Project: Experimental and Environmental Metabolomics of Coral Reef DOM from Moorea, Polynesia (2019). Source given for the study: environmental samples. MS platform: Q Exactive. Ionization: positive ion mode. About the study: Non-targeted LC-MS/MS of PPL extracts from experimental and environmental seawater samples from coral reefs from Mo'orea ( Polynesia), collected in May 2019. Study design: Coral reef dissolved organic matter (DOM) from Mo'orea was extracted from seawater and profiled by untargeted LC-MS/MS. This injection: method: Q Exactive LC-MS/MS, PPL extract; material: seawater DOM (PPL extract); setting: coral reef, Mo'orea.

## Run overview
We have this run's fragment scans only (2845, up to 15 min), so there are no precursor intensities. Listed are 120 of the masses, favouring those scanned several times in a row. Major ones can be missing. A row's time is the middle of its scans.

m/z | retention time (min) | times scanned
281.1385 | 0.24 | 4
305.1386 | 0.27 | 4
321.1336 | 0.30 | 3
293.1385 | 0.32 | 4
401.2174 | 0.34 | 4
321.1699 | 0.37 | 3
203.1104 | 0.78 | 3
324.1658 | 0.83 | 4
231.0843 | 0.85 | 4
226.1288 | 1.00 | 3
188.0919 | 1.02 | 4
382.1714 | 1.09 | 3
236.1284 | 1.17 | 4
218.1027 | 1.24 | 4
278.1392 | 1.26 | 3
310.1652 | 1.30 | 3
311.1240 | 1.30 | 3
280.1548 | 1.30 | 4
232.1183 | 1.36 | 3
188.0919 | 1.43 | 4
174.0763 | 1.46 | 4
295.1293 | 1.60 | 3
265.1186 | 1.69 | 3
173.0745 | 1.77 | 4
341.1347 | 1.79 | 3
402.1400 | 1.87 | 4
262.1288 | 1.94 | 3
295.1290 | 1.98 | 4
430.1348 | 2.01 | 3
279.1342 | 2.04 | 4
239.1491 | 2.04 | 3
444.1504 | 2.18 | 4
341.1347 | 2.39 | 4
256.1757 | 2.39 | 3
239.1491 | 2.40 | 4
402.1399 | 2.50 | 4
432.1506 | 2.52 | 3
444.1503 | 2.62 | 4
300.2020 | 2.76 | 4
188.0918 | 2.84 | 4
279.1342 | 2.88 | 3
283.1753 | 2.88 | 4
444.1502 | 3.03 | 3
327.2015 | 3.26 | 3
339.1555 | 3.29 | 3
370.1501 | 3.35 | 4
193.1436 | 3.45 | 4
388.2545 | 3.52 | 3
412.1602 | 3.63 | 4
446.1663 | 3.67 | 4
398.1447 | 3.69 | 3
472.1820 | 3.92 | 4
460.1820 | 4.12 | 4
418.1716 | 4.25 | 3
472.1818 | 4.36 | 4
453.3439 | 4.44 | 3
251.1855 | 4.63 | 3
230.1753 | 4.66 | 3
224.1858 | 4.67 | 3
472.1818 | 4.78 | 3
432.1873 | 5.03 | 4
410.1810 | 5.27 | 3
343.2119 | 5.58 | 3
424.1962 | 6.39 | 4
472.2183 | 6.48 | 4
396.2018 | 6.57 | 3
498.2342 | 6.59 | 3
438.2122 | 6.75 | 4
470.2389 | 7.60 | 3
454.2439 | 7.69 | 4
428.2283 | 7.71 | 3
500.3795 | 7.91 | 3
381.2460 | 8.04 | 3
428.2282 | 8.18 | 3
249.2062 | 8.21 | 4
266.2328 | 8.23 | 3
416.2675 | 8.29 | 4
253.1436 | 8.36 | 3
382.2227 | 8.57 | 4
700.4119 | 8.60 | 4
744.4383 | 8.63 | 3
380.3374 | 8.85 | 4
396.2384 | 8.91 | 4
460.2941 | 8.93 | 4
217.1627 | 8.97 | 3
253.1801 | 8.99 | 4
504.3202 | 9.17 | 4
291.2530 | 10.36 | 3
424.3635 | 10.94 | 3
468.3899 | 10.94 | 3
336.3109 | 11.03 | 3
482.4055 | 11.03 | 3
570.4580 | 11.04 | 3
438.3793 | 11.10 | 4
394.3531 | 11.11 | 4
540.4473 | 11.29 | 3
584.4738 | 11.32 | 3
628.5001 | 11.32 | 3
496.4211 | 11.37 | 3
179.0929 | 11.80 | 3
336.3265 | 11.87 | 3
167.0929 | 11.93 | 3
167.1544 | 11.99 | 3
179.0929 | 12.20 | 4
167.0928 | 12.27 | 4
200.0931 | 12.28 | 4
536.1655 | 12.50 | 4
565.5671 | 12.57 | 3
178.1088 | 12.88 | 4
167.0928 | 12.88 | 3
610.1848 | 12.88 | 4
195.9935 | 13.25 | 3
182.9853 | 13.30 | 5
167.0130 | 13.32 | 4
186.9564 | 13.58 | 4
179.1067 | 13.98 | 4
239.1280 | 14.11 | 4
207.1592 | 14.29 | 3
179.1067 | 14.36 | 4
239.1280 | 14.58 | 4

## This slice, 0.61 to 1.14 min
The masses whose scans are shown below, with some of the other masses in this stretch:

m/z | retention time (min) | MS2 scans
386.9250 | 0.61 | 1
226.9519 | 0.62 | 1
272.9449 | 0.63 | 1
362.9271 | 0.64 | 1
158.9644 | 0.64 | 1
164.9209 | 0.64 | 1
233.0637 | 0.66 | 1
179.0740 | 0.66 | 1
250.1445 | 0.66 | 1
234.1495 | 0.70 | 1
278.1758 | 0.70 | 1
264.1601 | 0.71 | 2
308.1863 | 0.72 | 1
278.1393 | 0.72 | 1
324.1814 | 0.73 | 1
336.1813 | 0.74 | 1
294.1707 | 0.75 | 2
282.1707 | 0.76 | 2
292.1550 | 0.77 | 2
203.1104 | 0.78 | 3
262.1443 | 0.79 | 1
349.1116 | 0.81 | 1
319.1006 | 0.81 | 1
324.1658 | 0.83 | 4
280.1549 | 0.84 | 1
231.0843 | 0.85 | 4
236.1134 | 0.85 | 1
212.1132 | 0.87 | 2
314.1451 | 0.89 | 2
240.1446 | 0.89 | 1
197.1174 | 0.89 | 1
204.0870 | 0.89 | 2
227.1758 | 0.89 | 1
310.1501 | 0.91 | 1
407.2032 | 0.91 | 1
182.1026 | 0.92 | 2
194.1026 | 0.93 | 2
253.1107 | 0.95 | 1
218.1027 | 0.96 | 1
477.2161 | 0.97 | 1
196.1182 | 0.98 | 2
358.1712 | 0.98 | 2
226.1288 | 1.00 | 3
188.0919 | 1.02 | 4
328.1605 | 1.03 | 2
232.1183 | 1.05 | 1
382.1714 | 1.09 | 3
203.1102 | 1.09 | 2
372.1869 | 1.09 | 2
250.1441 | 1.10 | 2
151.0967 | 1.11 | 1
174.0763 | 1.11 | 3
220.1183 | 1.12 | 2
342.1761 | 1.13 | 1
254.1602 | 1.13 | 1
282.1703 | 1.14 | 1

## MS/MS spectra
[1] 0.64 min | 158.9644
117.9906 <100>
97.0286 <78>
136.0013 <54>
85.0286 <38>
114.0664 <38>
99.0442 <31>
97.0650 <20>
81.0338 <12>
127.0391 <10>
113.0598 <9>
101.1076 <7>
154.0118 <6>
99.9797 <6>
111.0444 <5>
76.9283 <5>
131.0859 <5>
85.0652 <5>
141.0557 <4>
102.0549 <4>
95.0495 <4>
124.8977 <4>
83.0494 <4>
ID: Reads as salt cluster ion. This scan alone may not settle the call. Confidence 0.78.

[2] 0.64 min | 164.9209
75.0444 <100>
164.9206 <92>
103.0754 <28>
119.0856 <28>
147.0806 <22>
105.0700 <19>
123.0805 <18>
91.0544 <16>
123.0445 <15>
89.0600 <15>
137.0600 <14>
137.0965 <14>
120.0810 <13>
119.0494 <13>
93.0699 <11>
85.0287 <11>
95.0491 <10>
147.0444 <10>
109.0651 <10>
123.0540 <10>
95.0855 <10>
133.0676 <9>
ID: Unassigned.

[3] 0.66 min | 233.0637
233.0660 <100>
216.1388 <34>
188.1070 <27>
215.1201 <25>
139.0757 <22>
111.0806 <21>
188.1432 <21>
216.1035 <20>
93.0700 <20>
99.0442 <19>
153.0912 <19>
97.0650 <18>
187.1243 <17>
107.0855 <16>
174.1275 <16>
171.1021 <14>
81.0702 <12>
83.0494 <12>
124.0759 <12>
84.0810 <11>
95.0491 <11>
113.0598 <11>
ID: Low-mass fragments fit 113.0598 C6H9O2+, 107.0855 C8H11+, 99.0442 C5H7O2+, 95.0491 C6H7O+, 93.0700 C7H9+, 83.0494 C5H7O+, 81.0702 C6H9+.

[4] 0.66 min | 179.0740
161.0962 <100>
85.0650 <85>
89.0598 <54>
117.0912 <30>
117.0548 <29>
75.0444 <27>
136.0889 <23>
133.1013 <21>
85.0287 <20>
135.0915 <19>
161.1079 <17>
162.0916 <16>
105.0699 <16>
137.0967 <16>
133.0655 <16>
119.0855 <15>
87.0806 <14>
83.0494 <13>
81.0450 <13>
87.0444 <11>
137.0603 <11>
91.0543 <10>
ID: Low-mass fragments fit 117.0912 C6H13O2+, 117.0548 C5H9O3+, 89.0598 C4H9O2+, 87.0806 C5H11O+, 87.0444 C4H7O2+, 85.0650 C5H9O+, 75.0444 C3H7O2+. Possible markers: 89.0598 (polyethylene glycol unit).

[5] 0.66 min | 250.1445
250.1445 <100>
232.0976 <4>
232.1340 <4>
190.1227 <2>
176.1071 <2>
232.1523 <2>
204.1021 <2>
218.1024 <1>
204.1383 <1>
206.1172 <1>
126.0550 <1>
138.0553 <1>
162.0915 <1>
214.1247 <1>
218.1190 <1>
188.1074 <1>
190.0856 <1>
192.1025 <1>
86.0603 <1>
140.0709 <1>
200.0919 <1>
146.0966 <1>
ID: Ion formula C14H20NO3+; adduct and structure open. Confidence 0.95.
Peaks: 250.1445 C14H20NO3+ (precursor) | 232.1340 C14H18NO2+ loss of H2O | 206.1172 C12H16NO2+ loss of C2H4O | 204.1383 C13H18NO+ loss of CH2O2 | 204.1021 C12H14NO2+ loss of C2H6O | 192.1025 C11H14NO2+ loss of C3H6O | 190.1227 C12H16NO+ loss of C2H4O2 | 190.0856 C11H12NO2+ loss of C3H8O | 188.1074 C12H14NO+ loss of C2H6O2 | 176.1071 C11H14NO+ loss of C3H6O2 | 162.0915 C10H12NO+ loss of C4H8O2 | 146.0966 C10H12N+ | 140.0709 C7H10NO2+ | 138.0553 C7H8NO2+ | 126.0550 C6H8NO2+ | 86.0603 C4H8NO+

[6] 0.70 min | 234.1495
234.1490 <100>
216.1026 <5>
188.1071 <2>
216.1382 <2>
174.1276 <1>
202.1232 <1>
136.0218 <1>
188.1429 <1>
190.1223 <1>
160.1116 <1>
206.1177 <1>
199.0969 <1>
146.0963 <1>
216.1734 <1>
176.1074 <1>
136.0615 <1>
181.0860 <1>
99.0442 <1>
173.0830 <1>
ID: Ion formula C14H20NO2+; adduct and structure open. Confidence 0.93.
Peaks: 234.1490 C14H20NO2+ (precursor) | 216.1382 C14H18NO+ loss of H2O | 206.1177 C12H16NO2+ loss of C2H4 | 202.1232 C13H16NO+ loss of CH4O | 190.1223 C12H16NO+ loss of C2H4O | 188.1429 C13H18N+ loss of CH2O2 | 188.1071 C12H14NO+ loss of C2H6O | 176.1074 C11H14NO+ loss of C3H6O | 174.1276 C12H16N+ loss of C2H4O2 | 173.0830 C11H11NO+• | 160.1116 C11H14N+ loss of C3H6O2 | 146.0963 C10H12N+ loss of C4H8O2 | 99.0442 C5H7O2+

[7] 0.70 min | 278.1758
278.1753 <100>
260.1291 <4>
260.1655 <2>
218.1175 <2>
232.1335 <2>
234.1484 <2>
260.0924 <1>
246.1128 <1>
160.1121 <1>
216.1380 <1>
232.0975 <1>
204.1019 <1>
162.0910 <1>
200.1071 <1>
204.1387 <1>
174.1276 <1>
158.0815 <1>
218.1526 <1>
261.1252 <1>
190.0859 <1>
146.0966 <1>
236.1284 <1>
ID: Best ion formula, uncertain: C16H24NO3+. Confidence 0.89.
Peaks: 278.1753 C16H24NO3+ (precursor) | 260.1655 C16H22NO2+ loss of H2O | 236.1284 C13H18NO3+ loss of C3H6 | 234.1484 C14H20NO2+ loss of C2H4O | 232.1335 C14H18NO2+ loss of C2H6O | 218.1175 C13H16NO2+ loss of C3H8O | 216.1380 C14H18NO+ loss of C2H6O2 | 204.1387 C13H18NO+ loss of C3H6O2 | 204.1019 C12H14NO2+ loss of C4H10O | 200.1071 C13H14NO+ | 190.0859 C11H12NO2+ loss of C5H12O | 174.1276 C12H16N+ | 162.0910 C10H12NO+ | 160.1121 C11H14N+ | 158.0815 C7H12NO3+ | 146.0966 C10H12N+

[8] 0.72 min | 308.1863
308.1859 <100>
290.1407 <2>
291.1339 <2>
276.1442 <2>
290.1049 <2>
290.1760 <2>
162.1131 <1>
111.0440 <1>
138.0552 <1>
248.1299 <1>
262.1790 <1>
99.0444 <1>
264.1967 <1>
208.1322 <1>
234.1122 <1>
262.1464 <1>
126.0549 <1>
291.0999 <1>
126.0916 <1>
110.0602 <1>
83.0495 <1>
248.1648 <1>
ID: Ion formula C17H26NO4+; adduct and structure open. This scan alone may not settle the call. Confidence 0.93.
Peaks: 308.1859 C17H26NO4+ (precursor) | 290.1760 C17H24NO3+ loss of H2O | 264.1967 C16H26NO2+ loss of CO2 | 248.1648 C15H22NO2+ loss of C2H4O2 | 234.1122 C13H16NO3+ loss of C4H10O | 162.1131 C7H16NO3+ | 138.0552 C7H8NO2+ | 126.0916 C7H12NO+ | 126.0549 C6H8NO2+ | 111.0440 C6H7O2+ | 110.0602 C6H8NO+ | 99.0444 C5H7O2+ | 83.0495 C5H7O+

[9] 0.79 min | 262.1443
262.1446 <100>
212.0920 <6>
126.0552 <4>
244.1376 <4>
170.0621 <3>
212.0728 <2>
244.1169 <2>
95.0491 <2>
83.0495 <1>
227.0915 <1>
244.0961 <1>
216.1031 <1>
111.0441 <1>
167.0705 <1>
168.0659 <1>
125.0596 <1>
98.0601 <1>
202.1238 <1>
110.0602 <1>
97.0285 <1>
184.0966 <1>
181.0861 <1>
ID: Ion formula C15H20NO3+; adduct and structure open. This scan alone may not settle the call. Confidence 0.98.
Candidates for C15H19NO3 [M+H]+, with the chance of each: Ximoprofen, CC(C(=O)O)c1ccc(C2CCCC(=NO)C2)cc1 0.13 | CC1=C2C3OC(=O)C(C)C3CCC2(C)C=CC1=NO 0.06 | none of these 0.81
Peaks: 262.1446 C15H20NO3+ (precursor) | 202.1238 C13H16NO+ loss of C2H4O2 | 184.0966 C9H14NO3+ loss of C6H6 | 181.0861 C10H13O3+ loss of C5H7N | 168.0659 C8H10NO3+ loss of C7H10 | 167.0705 C9H11O3+ loss of C6H9N | 126.0552 C6H8NO2+ | 125.0596 C7H9O2+ | 111.0441 C6H7O2+ | 110.0602 C6H8NO+ | 98.0601 C5H8NO+ | 97.0285 C5H5O2+ | 95.0491 C6H7O+ | 83.0495 C5H7O+

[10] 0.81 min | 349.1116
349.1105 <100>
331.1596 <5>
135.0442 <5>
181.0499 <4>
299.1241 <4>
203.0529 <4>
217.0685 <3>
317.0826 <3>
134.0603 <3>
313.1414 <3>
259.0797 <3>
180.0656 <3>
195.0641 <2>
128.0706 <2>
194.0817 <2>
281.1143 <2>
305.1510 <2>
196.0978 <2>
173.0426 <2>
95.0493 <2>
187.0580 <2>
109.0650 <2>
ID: Best ion formula, uncertain: C12H22NaO10+. Another ion of the same compound would help confirm this.

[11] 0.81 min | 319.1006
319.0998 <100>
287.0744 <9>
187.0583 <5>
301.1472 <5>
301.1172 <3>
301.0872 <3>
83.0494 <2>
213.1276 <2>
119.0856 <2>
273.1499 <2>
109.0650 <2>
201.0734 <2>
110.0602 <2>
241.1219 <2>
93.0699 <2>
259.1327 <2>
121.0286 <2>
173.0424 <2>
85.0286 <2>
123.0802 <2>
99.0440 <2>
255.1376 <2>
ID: Best ion formula, uncertain: C11H20NaO9+. This scan alone may not settle the call. Confidence 0.78.
Peaks: 319.0998 C11H20NaO9+ (precursor) | 287.0744 C10H16NaO8+ loss of CH4O | 201.0734 C7H14NaO5+ | 187.0583 C6H12NaO5+ | 173.0424 C5H10NaO5+ | 123.0802 C8H11O+ | 121.0286 C7H5O2+ | 119.0856 C9H11+ | 109.0650 C7H9O+ | 99.0440 C5H7O2+ | 93.0699 C7H9+ | 85.0286 C4H5O2+ | 83.0494 C5H7O+

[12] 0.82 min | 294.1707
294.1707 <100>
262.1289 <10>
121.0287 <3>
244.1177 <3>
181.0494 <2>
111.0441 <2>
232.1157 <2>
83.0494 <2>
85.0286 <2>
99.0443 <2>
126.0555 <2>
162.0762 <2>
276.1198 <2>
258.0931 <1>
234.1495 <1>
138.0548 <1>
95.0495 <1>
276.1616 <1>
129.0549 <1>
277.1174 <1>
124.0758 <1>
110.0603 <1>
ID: Best ion formula, uncertain: C16H24NO4+. Confidence 0.67.
Peaks: 294.1707 C16H24NO4+ (precursor) | 234.1495 C14H20NO2+ loss of C2H4O2 | 181.0494 C9H9O4+ | 162.0762 C6H12NO4+ | 138.0548 C7H8NO2+ | 129.0549 C6H9O3+ | 126.0555 C6H8NO2+ | 124.0758 C7H10NO+ | 121.0287 C7H5O2+ | 111.0441 C6H7O2+ | 110.0603 C6H8NO+ | 99.0443 C5H7O2+ | 95.0495 C6H7O+ | 85.0286 C4H5O2+ | 83.0494 C5H7O+

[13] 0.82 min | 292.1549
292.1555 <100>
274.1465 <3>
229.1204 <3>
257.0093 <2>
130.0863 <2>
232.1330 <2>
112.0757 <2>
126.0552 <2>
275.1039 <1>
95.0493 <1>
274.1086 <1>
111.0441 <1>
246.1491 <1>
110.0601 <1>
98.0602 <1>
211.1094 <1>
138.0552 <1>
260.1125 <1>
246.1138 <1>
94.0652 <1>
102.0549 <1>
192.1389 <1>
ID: Best ion formula, uncertain: C16H22NO4+. Confidence 0.57.
Peaks: 292.1555 C16H22NO4+ (precursor) | 246.1491 C15H20NO2+ loss of CH2O2 | 232.1330 C14H18NO2+ loss of C2H4O2 | 192.1389 C12H18NO+ | 138.0552 C7H8NO2+ | 130.0863 C6H12NO2+ | 126.0552 C6H8NO2+ | 112.0757 C6H10NO+ | 111.0441 C6H7O2+ | 110.0601 C6H8NO+ | 102.0549 C4H8NO2+ | 98.0602 C5H8NO+ | 95.0493 C6H7O+ | 94.0652 C6H8N+

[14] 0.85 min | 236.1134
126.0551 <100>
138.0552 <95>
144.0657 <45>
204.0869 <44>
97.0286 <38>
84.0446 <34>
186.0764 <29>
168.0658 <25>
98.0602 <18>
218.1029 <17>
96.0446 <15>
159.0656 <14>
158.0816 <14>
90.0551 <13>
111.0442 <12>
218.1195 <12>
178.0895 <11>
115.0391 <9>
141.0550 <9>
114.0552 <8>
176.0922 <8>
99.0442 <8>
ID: [M+H]+ of C9H17NO6; probably Methyl 2-acetamido-2-deoxy-glucopyranoside, COC1OC(CO)C(O)C(O)C1NC(C)=O or a near isomer. Confidence 0.77. Likely class: Organooxygen compounds.
Peaks: 218.1029 C9H16NO5+ loss of H2O | 204.0869 C8H14NO5+ loss of CH4O | 186.0764 C8H12NO4+ | 176.0922 C7H14NO4+ loss of C2H4O2 | 168.0658 C8H10NO3+ | 159.0656 C7H11O4+ loss of C2H7NO2 | 158.0816 C7H12NO3+ loss of C2H6O3 | 144.0657 C6H10NO3+ loss of C3H8O3 | 141.0550 C7H9O3+ | 138.0552 C7H8NO2+ | 126.0551 C6H8NO2+ | 115.0391 C5H7O3+ | 114.0552 C5H8NO2+ | 111.0442 C6H7O2+ | 99.0442 C5H7O2+ | 98.0602 C5H8NO+ | 97.0286 C5H5O2+ | 96.0446 C5H6NO+ | 90.0551 C3H8NO2+ | 84.0446 C4H6NO+

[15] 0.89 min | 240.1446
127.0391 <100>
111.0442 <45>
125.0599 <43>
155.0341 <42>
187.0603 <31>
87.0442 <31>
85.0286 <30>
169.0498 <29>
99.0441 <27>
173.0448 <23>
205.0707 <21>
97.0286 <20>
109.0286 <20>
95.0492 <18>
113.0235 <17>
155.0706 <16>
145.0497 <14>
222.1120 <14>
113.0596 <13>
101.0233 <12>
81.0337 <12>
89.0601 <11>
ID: Low-mass fragments fit 89.0601 C4H9O2+.

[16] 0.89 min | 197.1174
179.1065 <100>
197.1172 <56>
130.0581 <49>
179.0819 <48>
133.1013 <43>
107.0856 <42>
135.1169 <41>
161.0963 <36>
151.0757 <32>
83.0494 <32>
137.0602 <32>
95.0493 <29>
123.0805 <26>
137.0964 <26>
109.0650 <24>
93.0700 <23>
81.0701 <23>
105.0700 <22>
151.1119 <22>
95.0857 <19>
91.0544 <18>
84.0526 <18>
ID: [M+H]+ of C11H16O3; probably Loliolide, CC1(C)CC(O)CC2(C)OC(=O)C=C12 or a near isomer. Confidence 0.74. Likely class: Benzofurans.
Candidates for C11H16O3 [M+H]+, with the chance of each: Loliolide, CC1(C)CC(O)CC2(C)OC(=O)C=C12 0.39 | none of these 0.61
Peaks: 197.1172 C11H17O3+ (precursor) | 179.1065 C11H15O2+ loss of H2O | 161.0963 C11H13O+ loss of 2 H2O | 151.1119 C10H15O+ loss of CH2O2 | 151.0757 C9H11O2+ loss of C2H6O | 137.0964 C9H13O+ loss of C2H4O2 | 137.0602 C8H9O2+ loss of C3H8O | 135.1169 C10H15+ loss of CH2O3 | 133.1013 C10H13+ loss of CH2O2 + H2O | 123.0805 C8H11O+ loss of C3H6O2 | 109.0650 C7H9O+ loss of C4H8O2 | 107.0856 C8H11+ loss of C3H6O3 | 105.0700 C8H9+ loss of C3H8O3 | 95.0857 C7H11+ | 95.0493 C6H7O+ | 93.0700 C7H9+ | 91.0544 C7H7+ | 83.0494 C5H7O+ | 81.0701 C6H9+

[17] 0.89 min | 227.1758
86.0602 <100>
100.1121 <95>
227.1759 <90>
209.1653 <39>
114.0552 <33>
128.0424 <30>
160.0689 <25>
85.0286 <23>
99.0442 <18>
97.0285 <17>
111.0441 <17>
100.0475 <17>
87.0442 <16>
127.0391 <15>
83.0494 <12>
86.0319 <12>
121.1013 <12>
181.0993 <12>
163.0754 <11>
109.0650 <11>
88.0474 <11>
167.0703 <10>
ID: C12H23N2O2+; most likely C12H22N2O2 as [M+H]+. No structure assigned. Confidence 0.75.
Peaks: 227.1759 C12H23N2O2+ (precursor) | 209.1653 C12H21N2O+ loss of H2O | 121.1013 C9H13+ | 114.0552 C5H8NO2+ | 111.0441 C6H7O2+ | 109.0650 C7H9O+ | 100.1121 C6H14N+ | 99.0442 C5H7O2+ | 97.0285 C5H5O2+ | 87.0442 C4H7O2+ | 86.0602 C4H8NO+ | 85.0286 C4H5O2+ | 83.0494 C5H7O+

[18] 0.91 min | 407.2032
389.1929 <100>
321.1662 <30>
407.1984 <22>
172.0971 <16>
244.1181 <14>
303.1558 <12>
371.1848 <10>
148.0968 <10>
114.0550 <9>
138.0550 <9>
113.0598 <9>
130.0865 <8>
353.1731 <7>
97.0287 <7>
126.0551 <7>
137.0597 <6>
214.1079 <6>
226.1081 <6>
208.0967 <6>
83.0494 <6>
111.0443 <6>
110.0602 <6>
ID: Neutral losses: H2O to 389.1929. Tentative formulas, best first: C17H31N2O9+, score 0.70. The first would be C17H30N2O9 as [M+H]+. Under C17H31N2O9+: fragments: 389.1929 C17H29N2O8+, 321.1662 C13H25N2O7+, 303.1558 C13H23N2O6+, 244.1181 C11H18NO5+, 226.1081 C11H16NO4+, 214.1079 C10H16NO4+, 208.0967 C11H14NO3+, 172.0971 C8H14NO3+, 148.0968 C6H14NO3+, 138.0550 C7H8NO2+, 137.0597 C8H9O2+, 130.0865 C6H12NO2+, 126.0551 C6H8NO2+, 114.0550 C5H8NO2+, 113.0598 C6H9O2+, 111.0443 C6H7O2+, 110.0602 C6H8NO+, 97.0287 C5H5O2+, 83.0494 C5H7O+.

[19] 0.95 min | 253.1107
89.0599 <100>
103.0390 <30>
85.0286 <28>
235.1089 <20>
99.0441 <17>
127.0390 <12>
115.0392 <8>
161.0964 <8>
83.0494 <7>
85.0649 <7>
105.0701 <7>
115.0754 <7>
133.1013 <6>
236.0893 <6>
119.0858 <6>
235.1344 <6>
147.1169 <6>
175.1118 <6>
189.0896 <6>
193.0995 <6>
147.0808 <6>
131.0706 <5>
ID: Low-mass fragments fit 147.1169 C11H15+, 133.1013 C10H13+, 131.0706 C6H11O3+, 119.0858 C9H11+, 115.0754 C6H11O2+, 105.0701 C8H9+, 103.0390 C4H7O3+, 89.0599 C4H9O2+, 85.0649 C5H9O+, 83.0494 C5H7O+. Possible markers: 89.0599 (polyethylene glycol unit). Tentative formulas, best first: C10H21O5S+, score 0.13.

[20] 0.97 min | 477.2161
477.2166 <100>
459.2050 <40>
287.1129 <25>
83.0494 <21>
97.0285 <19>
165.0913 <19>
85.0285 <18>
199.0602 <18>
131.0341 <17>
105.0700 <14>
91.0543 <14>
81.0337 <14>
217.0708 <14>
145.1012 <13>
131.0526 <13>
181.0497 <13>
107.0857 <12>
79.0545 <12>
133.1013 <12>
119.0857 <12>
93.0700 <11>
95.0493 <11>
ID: Neutral losses: H2O to 459.2050. Low-mass fragments fit 165.0913 C10H13O2+, 145.1012 C11H13+, 133.1013 C10H13+, 131.0341 C5H7O4+, 119.0857 C9H11+, 107.0857 C8H11+, 105.0700 C8H9+, 97.0285 C5H5O2+, 95.0493 C6H7O+, 93.0700 C7H9+, 91.0543 C7H7+, 85.0285 C4H5O2+, 83.0494 C5H7O+, 81.0337 C5H5O+, 79.0545 C6H7+. Possible markers: 91.0543 (benzyl or tropylium). Tentative formulas, best first: C22H37O9S+, score 0.26.

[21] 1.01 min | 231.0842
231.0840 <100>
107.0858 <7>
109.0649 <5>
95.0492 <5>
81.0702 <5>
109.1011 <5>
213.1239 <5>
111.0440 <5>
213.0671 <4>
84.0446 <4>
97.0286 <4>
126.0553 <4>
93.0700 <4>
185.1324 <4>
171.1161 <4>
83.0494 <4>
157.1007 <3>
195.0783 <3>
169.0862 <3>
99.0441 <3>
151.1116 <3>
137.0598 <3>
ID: Best ion formula, uncertain: C8H16NaO6+. This scan alone may not settle the call. Confidence 0.89.
Peaks: 231.0840 C8H16NaO6+ (precursor) | 137.0598 C8H9O2+ | 111.0440 C6H7O2+ | 109.0649 C7H9O+ | 99.0441 C5H7O2+ | 97.0286 C5H5O2+ | 95.0492 C6H7O+ | 93.0700 C7H9+ | 83.0494 C5H7O+ | 81.0702 C6H9+

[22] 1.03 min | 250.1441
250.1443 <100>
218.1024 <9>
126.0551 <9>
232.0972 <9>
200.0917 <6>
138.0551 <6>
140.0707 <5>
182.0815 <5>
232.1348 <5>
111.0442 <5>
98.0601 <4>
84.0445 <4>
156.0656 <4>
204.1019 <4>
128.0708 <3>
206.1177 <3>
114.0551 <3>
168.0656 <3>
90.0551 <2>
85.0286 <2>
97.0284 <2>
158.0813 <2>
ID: Ion formula C14H20NO3+; adduct and structure open. Confidence 1.00.
Peaks: 250.1443 C14H20NO3+ (precursor) | 206.1177 C12H16NO2+ loss of C2H4O | 204.1019 C12H14NO2+ loss of C2H6O | 182.0815 C9H12NO3+ loss of C5H8 | 168.0656 C8H10NO3+ loss of C6H10 | 158.0813 C7H12NO3+ loss of C7H8 | 156.0656 C7H10NO3+ loss of C7H10 | 140.0707 C7H10NO2+ | 138.0551 C7H8NO2+ | 128.0708 C6H10NO2+ | 126.0551 C6H8NO2+ | 114.0551 C5H8NO2+ | 111.0442 C6H7O2+ | 98.0601 C5H8NO+ | 97.0284 C5H5O2+ | 90.0551 C3H8NO2+ | 85.0286 C4H5O2+ | 84.0445 C4H6NO+

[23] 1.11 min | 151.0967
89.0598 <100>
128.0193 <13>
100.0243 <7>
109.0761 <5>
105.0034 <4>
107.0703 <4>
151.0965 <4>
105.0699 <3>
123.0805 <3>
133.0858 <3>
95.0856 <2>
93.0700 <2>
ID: [M+H]+ of C6H14O4, probably Triethylene glycol, OCCOCCOCCO. Confidence 0.80. Likely class: Organooxygen compounds.
Candidates for C6H14O4 [M+H]+, with the chance of each: Triethylene glycol, OCCOCCOCCO 0.80 | none of these 0.20
Peaks: 151.0965 C6H15O4+ (precursor) | 107.0703 C4H11O3+ loss of C2H4O | 89.0598 C4H9O2+ from *CCOCCO

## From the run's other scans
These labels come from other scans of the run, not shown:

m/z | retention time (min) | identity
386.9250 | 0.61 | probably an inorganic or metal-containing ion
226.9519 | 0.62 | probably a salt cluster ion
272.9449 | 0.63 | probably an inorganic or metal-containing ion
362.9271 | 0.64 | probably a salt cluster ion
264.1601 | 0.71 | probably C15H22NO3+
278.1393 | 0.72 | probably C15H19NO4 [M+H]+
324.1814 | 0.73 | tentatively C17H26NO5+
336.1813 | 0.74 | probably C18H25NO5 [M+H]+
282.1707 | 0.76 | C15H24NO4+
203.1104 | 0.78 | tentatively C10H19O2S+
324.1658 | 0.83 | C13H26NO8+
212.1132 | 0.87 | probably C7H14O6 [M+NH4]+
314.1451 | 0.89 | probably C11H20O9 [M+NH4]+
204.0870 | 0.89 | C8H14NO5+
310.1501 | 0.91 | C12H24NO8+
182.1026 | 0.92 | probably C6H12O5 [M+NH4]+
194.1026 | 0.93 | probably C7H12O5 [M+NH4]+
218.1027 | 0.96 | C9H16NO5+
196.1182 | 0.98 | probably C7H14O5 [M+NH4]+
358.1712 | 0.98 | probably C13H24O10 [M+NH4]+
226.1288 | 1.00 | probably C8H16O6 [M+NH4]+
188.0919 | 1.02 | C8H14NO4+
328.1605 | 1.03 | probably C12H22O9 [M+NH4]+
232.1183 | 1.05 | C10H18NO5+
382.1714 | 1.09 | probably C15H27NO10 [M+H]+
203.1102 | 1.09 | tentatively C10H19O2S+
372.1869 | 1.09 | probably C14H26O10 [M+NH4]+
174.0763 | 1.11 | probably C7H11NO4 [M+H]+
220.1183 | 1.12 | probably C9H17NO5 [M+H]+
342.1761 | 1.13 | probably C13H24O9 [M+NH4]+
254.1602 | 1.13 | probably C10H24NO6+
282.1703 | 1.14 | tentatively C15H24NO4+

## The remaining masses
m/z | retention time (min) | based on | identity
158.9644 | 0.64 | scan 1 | probably a salt cluster ion
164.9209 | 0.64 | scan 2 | unassigned
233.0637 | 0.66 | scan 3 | unassigned
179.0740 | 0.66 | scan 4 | unassigned
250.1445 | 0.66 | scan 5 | C14H20NO3+
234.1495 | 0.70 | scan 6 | C14H20NO2+
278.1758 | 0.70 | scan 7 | tentatively C16H24NO3+
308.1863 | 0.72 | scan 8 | probably C17H26NO4+
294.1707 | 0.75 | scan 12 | tentatively C16H24NO4+
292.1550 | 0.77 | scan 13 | tentatively C16H22NO4+
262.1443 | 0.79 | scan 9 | probably C15H20NO3+
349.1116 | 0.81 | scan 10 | tentatively C12H22NaO10+
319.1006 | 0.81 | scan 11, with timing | probably [M+Na]+ of the molecule that gives 314.1451 (C11H20O9)
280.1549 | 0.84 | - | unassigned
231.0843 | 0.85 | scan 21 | tentatively C8H16NaO6+
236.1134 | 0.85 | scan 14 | likely Methyl 2-acetamido-2-deoxy-glucopyranoside or an isomer, C9H17NO6 [M+H]+
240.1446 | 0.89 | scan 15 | unassigned
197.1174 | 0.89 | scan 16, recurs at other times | likely Loliolide or an isomer, C11H16O3 [M+H]+ (perhaps background, or a peak's tail)
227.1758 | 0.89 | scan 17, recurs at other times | probably C12H22N2O2 [M+H]+ (perhaps background, or a peak's tail)
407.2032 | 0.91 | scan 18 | unassigned
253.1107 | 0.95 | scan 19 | unassigned
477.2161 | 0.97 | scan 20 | unassigned
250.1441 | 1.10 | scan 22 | C14H20NO3+
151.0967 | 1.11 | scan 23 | likely Triethylene glycol, C6H14O4 [M+H]+, usually a lab contaminant

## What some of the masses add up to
- At 0.89 min, 2 masses probably come from one molecule, C11H20O9: 314.1451 [M+NH4]+ and 319.1006 [M+Na]+.